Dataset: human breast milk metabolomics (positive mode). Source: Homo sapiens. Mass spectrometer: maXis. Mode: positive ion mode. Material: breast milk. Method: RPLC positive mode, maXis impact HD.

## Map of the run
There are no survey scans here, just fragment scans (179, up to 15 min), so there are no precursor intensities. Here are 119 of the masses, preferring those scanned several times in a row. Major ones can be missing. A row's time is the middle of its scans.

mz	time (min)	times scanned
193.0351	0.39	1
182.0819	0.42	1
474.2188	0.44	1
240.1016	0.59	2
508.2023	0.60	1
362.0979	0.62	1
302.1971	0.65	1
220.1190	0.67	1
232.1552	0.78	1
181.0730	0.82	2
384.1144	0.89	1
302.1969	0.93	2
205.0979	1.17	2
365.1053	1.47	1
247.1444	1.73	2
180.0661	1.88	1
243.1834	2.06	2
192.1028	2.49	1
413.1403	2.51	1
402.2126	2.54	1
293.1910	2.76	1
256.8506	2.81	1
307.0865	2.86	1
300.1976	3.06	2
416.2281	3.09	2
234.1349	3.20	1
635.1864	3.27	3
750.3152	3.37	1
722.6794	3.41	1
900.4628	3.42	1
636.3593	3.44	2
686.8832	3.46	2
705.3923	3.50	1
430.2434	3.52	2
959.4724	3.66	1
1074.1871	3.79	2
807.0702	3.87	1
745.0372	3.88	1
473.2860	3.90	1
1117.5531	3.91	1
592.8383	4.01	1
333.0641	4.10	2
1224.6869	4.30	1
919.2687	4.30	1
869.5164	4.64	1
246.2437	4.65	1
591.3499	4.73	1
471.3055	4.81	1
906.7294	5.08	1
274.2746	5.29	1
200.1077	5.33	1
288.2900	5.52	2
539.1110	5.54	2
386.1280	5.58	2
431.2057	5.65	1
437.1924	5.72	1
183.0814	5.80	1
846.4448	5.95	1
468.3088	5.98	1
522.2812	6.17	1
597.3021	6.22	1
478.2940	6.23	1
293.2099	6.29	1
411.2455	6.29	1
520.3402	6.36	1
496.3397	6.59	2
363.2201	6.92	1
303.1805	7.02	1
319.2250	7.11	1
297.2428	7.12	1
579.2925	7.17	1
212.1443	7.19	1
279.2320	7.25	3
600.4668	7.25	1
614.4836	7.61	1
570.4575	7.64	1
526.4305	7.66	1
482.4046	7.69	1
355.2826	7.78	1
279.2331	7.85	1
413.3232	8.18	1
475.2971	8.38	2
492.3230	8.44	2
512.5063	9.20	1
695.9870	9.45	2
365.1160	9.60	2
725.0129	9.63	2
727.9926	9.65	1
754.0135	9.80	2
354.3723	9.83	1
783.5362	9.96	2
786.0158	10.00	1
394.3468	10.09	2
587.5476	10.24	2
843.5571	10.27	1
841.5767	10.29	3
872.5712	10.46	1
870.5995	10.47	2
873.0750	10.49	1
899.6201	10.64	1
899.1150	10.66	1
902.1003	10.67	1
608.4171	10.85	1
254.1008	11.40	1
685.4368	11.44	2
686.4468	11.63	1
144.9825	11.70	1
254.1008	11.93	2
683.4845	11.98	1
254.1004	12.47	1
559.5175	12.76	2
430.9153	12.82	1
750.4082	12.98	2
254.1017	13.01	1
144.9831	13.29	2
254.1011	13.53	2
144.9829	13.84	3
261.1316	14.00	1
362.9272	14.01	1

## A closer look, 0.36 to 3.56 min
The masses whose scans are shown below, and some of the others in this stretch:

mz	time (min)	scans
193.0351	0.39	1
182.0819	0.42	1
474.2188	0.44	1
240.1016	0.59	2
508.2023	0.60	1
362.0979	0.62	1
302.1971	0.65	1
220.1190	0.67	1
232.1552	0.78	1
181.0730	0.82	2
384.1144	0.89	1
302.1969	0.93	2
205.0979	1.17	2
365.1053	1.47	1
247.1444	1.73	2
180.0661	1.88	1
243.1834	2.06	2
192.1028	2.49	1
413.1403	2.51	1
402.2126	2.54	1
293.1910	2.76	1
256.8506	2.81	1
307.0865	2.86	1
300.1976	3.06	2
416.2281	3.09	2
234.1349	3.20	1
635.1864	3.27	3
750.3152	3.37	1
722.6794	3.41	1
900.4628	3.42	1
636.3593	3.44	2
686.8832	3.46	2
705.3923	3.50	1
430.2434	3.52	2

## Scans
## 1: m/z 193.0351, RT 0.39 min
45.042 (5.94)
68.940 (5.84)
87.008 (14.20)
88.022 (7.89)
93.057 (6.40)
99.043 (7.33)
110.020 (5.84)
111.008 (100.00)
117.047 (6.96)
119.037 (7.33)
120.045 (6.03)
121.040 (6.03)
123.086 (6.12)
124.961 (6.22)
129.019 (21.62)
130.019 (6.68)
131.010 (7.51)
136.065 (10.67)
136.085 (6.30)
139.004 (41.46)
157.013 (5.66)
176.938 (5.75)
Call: Tentatively Citric acid, O=C(O)CC(O)(CC(=O)O)C(=O)O (C6H8O7, [M+H]+). Estimated probability 0.58.
Peak assignments:
- 157.013 C6H5O5+ (2 H2O lost)
- 129.019 C5H5O4+ (CH2O2 + H2O lost)
- 111.008 C5H3O3+
- 87.008 C3H3O3+
Possible structures for C6H8O7 [M+H]+ (probability):
- Citric acid, O=C(O)CC(O)(CC(=O)O)C(=O)O, p=58%
- something else, p=42%

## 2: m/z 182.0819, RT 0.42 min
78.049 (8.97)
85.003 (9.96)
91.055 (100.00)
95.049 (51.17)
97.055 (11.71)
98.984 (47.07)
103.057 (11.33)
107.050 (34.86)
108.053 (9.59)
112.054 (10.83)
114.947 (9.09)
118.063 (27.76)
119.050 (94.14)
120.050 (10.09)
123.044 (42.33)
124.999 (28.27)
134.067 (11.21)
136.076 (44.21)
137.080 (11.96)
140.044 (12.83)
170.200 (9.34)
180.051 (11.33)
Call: Likely Tyrosine, NC(Cc1ccc(O)cc1)C(=O)O (C9H11NO3, [M+H]+). Estimated probability 0.82. Class: Carboxylic acids and derivatives.
Peak assignments:
- 136.076 C8H10NO+ tyrosine immonium
- 123.044 C7H7O2+ (C2H5NO lost)
- 119.050 C8H7O+ (CH5NO2 lost)
- 107.050 C7H7O+ hydroxybenzyl
- 95.049 C6H7O+ from *c1ccc(O)cc1
- 91.055 C7H7+ benzyl/tropylium
Possible structures for C9H11NO3 [M+H]+ (probability):
- Tyrosine, NC(Cc1ccc(O)cc1)C(=O)O, p=82%
- something else, p=18%

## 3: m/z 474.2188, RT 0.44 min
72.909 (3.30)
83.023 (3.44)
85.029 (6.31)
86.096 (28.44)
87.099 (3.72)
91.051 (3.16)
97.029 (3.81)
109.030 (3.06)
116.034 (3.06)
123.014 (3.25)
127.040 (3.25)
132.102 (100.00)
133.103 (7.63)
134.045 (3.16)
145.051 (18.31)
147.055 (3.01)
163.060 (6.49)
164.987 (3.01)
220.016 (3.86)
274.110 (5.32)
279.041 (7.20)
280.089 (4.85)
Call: Best ion formula, uncertain: C18H36NO13+. This ion alone may not settle the call. Estimated probability 0.70.
Peak assignments:
- 163.060 C6H11O5+
- 145.051 C6H9O4+
- 132.102 C6H14NO2+
- 86.096 C5H12N+
- 85.029 C4H5O2+

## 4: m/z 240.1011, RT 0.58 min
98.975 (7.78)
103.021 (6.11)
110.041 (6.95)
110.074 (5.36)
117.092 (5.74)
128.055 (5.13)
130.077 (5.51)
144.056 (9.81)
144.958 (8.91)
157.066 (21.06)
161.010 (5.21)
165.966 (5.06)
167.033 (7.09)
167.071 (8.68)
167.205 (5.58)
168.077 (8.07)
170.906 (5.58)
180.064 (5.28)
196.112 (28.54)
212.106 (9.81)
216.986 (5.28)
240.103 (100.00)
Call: Composition C15H14NO2+; not identified further. A better scan would help confirm this.

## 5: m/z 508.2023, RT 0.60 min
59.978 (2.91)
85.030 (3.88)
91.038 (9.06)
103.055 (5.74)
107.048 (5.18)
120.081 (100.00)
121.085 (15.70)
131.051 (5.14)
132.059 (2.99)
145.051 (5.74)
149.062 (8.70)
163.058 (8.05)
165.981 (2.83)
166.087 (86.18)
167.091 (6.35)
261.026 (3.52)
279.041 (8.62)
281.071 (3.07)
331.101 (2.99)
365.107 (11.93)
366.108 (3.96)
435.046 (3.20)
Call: Low-mass fragments fit 103.055 C8H7+, 91.038 C3H7O3+. Ranked ion formulas (unconfirmed): C25H34NO8S+, score 0.10.

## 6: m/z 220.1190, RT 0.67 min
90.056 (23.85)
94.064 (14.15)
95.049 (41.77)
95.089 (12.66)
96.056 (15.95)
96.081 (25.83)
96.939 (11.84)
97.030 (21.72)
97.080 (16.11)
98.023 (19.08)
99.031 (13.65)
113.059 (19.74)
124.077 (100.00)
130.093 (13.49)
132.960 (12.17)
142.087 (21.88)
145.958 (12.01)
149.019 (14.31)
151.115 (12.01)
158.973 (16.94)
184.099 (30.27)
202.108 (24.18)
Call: Tentatively pantothenic acid, CC(C)(CO)C(O)C(=O)NCCC(=O)O (C9H17NO5, [M+H]+). Estimated probability 0.58.
Peak assignments:
- 202.108 C9H16NO4+ (H2O lost)
- 142.087 C7H12NO2+ (C2H6O3 lost)
- 124.077 C7H10NO+
- 113.059 C6H9O2+
- 98.023 C4H4NO2+
- 97.030 C5H5O2+
- 96.081 C6H10N+
- 95.049 C6H7O+
- 94.064 C6H8N+
- 90.056 C3H8NO2+
Possible structures for C9H17NO5 [M+H]+ (probability):
- pantothenic acid, CC(C)(CO)C(O)C(=O)NCCC(=O)O, p=58%
- something else, p=42%

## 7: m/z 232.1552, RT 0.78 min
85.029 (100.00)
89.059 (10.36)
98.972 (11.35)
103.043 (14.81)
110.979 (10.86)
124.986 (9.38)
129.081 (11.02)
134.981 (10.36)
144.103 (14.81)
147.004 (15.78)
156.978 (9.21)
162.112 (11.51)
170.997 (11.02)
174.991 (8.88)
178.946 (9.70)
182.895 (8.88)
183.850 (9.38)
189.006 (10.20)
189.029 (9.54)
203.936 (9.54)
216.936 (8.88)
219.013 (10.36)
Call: Best ion formula, uncertain: C11H22NO4+. Estimated probability 0.84.
Peak assignments:
- 162.112 C7H16NO3+ (C4H6O lost)
- 144.103 C7H14NO2+ (C4H8O2 lost)
- 89.059 C4H9O2+
- 85.029 C4H5O2+

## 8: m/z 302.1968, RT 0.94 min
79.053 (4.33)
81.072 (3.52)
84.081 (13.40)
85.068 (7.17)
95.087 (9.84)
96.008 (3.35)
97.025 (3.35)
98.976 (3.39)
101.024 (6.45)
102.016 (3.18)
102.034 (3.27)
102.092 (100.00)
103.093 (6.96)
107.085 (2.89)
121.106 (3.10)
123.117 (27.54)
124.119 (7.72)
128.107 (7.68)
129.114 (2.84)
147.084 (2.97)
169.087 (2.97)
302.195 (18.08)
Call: Tentatively CC1(C)CC(OC(=O)CCC(=O)O)CC(C)(C)N1CCO (C15H27NO5, [M+H]+). Estimated probability 0.62.
Peak assignments:
- 302.195 C15H28NO5+ precursor
- 128.107 C7H14NO+
- 123.117 C9H15+
- 102.092 C5H12NO+
- 101.024 C4H5O3+
- 95.087 C7H11+
- 84.081 C5H10N+
- 79.053 C6H7+
Possible structures for C15H27NO5 [M+H]+ (probability):
- CC1(C)CC(OC(=O)CCC(=O)O)CC(C)(C)N1CCO, p=62%
- CC1(C)CC(O)CC(C)(C)N1CCOC(=O)CCC(=O)O, p=5%
- CCON1C(C)(C)CC(OC(=O)CCC(=O)O)CC1(C)C, p=4%
- CC(O)N1C(C)(C)CC(OC(=O)CCC(=O)O)CC1(C)C, p=3%
- something else, p=26%

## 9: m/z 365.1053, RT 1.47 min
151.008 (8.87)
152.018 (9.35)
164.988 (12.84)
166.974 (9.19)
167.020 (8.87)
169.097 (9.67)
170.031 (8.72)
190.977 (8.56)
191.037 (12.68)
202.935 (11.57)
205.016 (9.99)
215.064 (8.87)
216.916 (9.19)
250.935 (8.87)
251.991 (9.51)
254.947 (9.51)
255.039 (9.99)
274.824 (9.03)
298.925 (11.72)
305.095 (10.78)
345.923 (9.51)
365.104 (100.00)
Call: Best ion formula, uncertain: C12H22NaO11+. A better scan would help confirm this.

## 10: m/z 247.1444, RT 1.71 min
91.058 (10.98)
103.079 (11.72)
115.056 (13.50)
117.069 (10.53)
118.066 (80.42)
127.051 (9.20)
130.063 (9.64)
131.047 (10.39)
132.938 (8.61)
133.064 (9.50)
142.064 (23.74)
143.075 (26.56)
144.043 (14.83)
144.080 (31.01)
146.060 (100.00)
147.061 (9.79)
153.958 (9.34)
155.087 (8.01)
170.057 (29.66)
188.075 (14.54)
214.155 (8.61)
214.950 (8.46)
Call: Best ion formula, uncertain: C14H19N2O2+. A better scan would help confirm this. Estimated probability 0.89.
Peak assignments:
- 155.087 C12H11+ (C2H8N2O2 lost)
- 146.060 C9H8NO+
- 144.080 C10H10N+
- 133.064 C9H9O+
- 127.051 C5H7N2O2+
- 118.066 C8H8N+
- 117.069 C9H9+
- 115.056 C9H7+

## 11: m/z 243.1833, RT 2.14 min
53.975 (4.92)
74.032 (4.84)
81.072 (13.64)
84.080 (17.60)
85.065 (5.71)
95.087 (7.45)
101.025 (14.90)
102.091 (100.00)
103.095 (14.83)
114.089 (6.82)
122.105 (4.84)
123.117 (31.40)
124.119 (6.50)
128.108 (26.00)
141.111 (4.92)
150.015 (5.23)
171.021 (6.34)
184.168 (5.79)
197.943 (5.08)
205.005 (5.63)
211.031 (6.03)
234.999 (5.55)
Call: Low-mass fragments fit 95.087 C7H11+, 84.080 C5H10N+. Possible markers: 84.080 (lysine or pipecolate immonium).

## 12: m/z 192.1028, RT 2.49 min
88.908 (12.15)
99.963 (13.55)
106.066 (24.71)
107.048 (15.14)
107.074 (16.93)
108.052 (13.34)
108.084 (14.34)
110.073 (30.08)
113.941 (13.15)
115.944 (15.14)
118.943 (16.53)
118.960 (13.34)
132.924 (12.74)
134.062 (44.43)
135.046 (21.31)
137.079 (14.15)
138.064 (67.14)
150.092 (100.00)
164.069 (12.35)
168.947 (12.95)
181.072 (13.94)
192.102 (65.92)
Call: Composition C11H14NO2+; not identified further.

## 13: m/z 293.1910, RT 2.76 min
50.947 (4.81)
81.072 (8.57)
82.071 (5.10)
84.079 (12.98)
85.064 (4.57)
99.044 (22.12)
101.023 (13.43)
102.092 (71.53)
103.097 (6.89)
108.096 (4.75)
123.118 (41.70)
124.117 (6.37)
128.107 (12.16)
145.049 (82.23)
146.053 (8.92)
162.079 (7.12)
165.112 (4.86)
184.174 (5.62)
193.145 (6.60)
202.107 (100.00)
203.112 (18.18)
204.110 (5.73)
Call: Low-mass fragments fit 123.118 C9H15+, 84.079 C5H10N+, 81.072 C6H9+.

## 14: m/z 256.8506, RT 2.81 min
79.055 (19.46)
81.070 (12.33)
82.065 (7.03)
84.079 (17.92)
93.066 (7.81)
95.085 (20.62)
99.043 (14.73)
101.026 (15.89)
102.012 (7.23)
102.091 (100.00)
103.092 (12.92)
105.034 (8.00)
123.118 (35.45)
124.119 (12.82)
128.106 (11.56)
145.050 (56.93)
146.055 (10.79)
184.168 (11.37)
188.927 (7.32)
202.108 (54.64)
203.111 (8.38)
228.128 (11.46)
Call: Not annotated.

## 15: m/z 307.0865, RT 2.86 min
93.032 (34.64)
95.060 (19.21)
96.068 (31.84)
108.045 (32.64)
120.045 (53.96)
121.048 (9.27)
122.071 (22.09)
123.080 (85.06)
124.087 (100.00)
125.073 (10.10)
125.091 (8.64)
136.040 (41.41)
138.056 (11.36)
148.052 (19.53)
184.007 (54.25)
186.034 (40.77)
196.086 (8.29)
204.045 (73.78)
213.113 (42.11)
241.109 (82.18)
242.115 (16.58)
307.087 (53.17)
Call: Likely Cc1cc(C)nc(NS(=O)(=O)c2ccc(NC=O)cc2)n1 (C13H14N4O3S, [M+H]+). Estimated probability 0.71. Class: Benzene and substituted derivatives.
Peak assignments:
- 307.087 C13H15N4O3S+ precursor
- 241.109 C13H13N4O+ (H2O2S lost)
- 213.113 C12H13N4+ (CH2O3S lost)
- 204.045 C6H10N3O3S+
- 196.086 C12H10N3+
- 186.034 C6H8N3O2S+ from *S(=O)(=O)Nc1nc(C)cc(C)n1
- 184.007 C7H6NO3S+ from *S(=O)(=O)c1ccc(NC=O)cc1
- 148.052 C7H6N3O+
- 138.056 C7H8NO2+
- 136.040 C7H6NO2+
- 125.073 C6H9N2O+
- 124.087 C6H10N3+ from *Nc1nc(C)cc(C)n1
- 123.080 C8H11O+
- 122.071 C6H8N3+ from *Nc1nc(C)cc(C)n1
- 120.045 C7H6NO+ from *c1ccc(NC=O)cc1
- 108.045 C6H6NO+
- 95.060 C5H7N2+
Possible structures for C13H14N4O3S [M+H]+ (probability):
- Cc1cc(C)nc(NS(=O)(=O)c2ccc(NC=O)cc2)n1, p=71%
- something else, p=29%

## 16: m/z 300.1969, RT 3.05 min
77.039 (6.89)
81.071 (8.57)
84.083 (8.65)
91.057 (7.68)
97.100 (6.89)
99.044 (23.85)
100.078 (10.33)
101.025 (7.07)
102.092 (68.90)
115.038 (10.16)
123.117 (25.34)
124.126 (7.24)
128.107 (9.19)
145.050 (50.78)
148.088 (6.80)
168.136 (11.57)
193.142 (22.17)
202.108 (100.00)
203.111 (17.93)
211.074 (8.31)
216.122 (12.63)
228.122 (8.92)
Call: Reads as magnesium adduct ion (MgC12H31NO4Na+). Estimated probability 0.56.

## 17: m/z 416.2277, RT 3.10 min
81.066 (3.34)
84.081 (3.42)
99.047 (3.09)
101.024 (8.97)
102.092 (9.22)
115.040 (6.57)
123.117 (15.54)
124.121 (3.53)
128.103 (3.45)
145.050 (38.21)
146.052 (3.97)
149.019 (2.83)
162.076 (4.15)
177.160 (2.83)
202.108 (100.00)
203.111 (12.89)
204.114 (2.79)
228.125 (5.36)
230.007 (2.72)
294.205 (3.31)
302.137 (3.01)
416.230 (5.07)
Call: Likely formula C20H33NO8 ([M+H]+, ion C20H34NO8+). Estimated probability 0.80.
Peak assignments:
- 416.230 C20H34NO8+ precursor
- 228.125 C11H18NO4+
- 202.108 C9H16NO4+
- 162.076 C6H12NO4+
- 145.050 C6H9O4+
- 123.117 C9H15+
- 115.040 C5H7O3+
- 102.092 C5H12NO+
- 101.024 C4H5O3+
Possible structures for C20H33NO8 [M+H]+ (probability):
- COC(=O)CCC(=O)OC1CC(C)(C)N(CCOC(=O)CCC(=O)O)C(C)(C)C1 (in silico), p=18%
- something else, p=82%

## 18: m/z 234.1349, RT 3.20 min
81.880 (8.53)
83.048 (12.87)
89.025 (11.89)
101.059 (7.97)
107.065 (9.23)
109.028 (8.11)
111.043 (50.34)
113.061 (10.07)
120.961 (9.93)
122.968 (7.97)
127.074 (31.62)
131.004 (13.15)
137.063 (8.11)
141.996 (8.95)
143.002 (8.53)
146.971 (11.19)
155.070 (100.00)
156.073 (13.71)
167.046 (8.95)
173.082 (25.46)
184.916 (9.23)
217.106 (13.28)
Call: Best ion formula, uncertain: C10H20NO5+. Estimated probability 0.52.
Peak assignments:
- 217.106 C10H17O5+ (NH3 lost)
- 173.082 C8H13O4+ (C2H7NO lost)
- 155.070 C8H11O3+
- 127.074 C7H11O2+
- 113.061 C6H9O2+
- 111.043 C6H7O2+
- 109.028 C6H5O2+
- 101.059 C5H9O2+
- 89.025 C3H5O3+
- 83.048 C5H7O+

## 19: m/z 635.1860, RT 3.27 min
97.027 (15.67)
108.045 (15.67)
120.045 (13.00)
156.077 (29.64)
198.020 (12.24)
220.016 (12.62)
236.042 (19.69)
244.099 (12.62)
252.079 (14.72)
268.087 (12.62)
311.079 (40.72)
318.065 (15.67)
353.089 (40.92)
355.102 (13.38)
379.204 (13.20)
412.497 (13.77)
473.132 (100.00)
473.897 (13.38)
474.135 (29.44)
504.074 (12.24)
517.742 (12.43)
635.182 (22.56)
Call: Tentatively COc1cc(NS(=O)(=O)c2ccc(NC3OC(CO)C(OC4OC(CO)C(O)C(O)C4O)C(O)C3O)cc2)nc(OC)n1 or a related isomer (C24H34N4O14S, [M+H]+). A better scan would help confirm this. Estimated probability 0.69.
Peak assignments:
- 635.182 C24H35N4O14S+ precursor
- 504.074 C21H18N3O10S+
- 236.042 C7H10NO8+
- 156.077 C6H10N3O2+
- 120.045 C7H6NO+
- 108.045 C6H6NO+

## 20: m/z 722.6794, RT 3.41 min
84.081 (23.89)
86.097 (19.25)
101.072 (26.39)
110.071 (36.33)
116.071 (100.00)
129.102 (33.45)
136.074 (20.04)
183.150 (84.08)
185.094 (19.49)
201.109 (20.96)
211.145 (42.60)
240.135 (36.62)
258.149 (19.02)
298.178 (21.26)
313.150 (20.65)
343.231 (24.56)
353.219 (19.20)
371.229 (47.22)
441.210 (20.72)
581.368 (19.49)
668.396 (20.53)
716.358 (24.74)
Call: Low-mass fragments fit 116.071 C5H10NO2+, 101.072 C4H9N2O+, 86.097 C5H12N+, 84.081 C5H10N+. Possible markers: 86.097 (leucine or isoleucine immonium), 84.081 (lysine or pipecolate immonium).

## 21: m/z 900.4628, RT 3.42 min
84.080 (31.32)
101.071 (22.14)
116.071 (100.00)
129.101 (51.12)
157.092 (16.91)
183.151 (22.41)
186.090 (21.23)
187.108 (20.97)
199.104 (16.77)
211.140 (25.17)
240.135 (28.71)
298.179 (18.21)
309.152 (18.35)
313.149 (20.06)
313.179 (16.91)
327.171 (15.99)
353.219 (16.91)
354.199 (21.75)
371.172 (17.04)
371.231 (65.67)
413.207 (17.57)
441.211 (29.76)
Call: Low-mass fragments fit 116.071 C5H10NO2+, 101.071 C4H9N2O+, 84.080 C5H10N+. Possible markers: 84.080 (lysine or pipecolate immonium).

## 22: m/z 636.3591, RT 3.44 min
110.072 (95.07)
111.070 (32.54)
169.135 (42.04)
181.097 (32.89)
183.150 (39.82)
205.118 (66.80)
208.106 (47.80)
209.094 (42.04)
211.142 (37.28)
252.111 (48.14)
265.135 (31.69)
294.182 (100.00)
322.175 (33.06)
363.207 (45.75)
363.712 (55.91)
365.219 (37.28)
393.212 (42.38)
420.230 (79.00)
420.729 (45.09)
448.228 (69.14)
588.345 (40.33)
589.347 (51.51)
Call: Low-mass fragments fit 169.135 C9H17N2O+.

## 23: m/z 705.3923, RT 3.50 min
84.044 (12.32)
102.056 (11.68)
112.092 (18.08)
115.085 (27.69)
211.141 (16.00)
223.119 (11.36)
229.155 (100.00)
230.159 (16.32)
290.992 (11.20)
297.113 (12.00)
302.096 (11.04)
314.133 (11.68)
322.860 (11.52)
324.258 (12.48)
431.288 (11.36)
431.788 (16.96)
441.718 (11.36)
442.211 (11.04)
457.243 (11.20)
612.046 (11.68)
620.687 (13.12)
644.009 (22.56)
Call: Low-mass fragments fit 115.085 C5H11N2O+, 102.056 C4H8NO2+.

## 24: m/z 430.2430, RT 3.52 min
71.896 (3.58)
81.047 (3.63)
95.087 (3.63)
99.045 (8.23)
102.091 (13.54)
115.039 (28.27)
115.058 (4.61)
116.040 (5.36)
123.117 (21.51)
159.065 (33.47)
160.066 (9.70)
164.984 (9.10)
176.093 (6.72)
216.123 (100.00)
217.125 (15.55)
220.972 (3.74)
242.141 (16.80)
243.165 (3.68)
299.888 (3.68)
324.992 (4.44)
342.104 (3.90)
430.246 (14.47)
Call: Likely COC(=O)CCC(=O)OCCN1C(C)(C)CC(OC(=O)CCC(=O)OC)CC1(C)C (C21H35NO8, [M+H]+). Estimated probability 0.75.
Peak assignments:
- 430.246 C21H36NO8+ precursor
- 242.141 C12H20NO4+
- 216.123 C10H18NO4+
- 176.093 C7H14NO4+
- 159.065 C7H11O4+ from *CCOC(=O)CCC(=O)OC
- 123.117 C9H15+
- 115.039 C5H7O3+ from *C(=O)CCC(=O)OC
- 102.091 C5H12NO+
- 99.045 C5H7O2+
Possible structures for C21H35NO8 [M+H]+ (probability):
- COC(=O)CCC(=O)OCCN1C(C)(C)CC(OC(=O)CCC(=O)OC)CC1(C)C, p=75%
- something else, p=25%

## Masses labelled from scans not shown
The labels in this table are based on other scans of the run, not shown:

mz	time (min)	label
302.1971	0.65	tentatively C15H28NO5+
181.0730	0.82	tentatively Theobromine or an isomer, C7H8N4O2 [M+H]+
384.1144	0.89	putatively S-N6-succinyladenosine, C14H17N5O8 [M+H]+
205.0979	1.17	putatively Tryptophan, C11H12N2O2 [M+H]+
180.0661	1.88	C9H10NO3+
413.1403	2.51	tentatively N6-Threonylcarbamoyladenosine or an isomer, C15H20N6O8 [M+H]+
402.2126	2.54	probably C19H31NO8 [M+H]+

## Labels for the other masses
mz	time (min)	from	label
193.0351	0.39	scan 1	tentatively Citric acid, C6H8O7 [M+H]+
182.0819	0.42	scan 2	likely Tyrosine, C9H11NO3 [M+H]+
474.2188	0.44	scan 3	tentatively C18H36NO13+
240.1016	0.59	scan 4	probably C15H14NO2+
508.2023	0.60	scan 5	unlabelled
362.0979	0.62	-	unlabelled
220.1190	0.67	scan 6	tentatively pantothenic acid, C9H17NO5 [M+H]+
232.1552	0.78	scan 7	tentatively C11H22NO4+
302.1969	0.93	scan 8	tentatively CC1(C)CC(OC(=O)CCC(=O)O)CC(C)(C)N1CCO, C15H27NO5 [M+H]+, usually a lab contaminant
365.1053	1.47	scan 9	tentatively C12H22NaO11+
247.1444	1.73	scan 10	tentatively C14H19N2O2+
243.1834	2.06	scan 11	unlabelled
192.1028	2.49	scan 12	probably C11H14NO2+
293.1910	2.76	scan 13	unlabelled
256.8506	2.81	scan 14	unlabelled
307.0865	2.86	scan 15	likely Cc1cc(C)nc(NS(=O)(=O)c2ccc(NC=O)cc2)n1, C13H14N4O3S [M+H]+
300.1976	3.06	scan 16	probably a magnesium adduct ion
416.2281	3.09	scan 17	probably C20H33NO8 [M+H]+
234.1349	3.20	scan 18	tentatively C10H20NO5+
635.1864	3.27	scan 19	tentatively COc1cc(NS(=O)(=O)c2ccc(NC3OC(CO)C(OC4OC(CO)C(O)C(O)C4O)C(O)C3O)cc2)nc(OC)n1 or an isomer, C24H34N4O14S [M+H]+
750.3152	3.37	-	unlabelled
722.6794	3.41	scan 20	unlabelled
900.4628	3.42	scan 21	unlabelled
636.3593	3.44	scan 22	unlabelled
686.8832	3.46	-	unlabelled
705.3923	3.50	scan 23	unlabelled
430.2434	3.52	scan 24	likely COC(=O)CCC(=O)OCCN1C(C)(C)CC(OC(=O)CCC(=O)OC)CC1(C)C, C21H35NO8 [M+H]+, usually a lab contaminant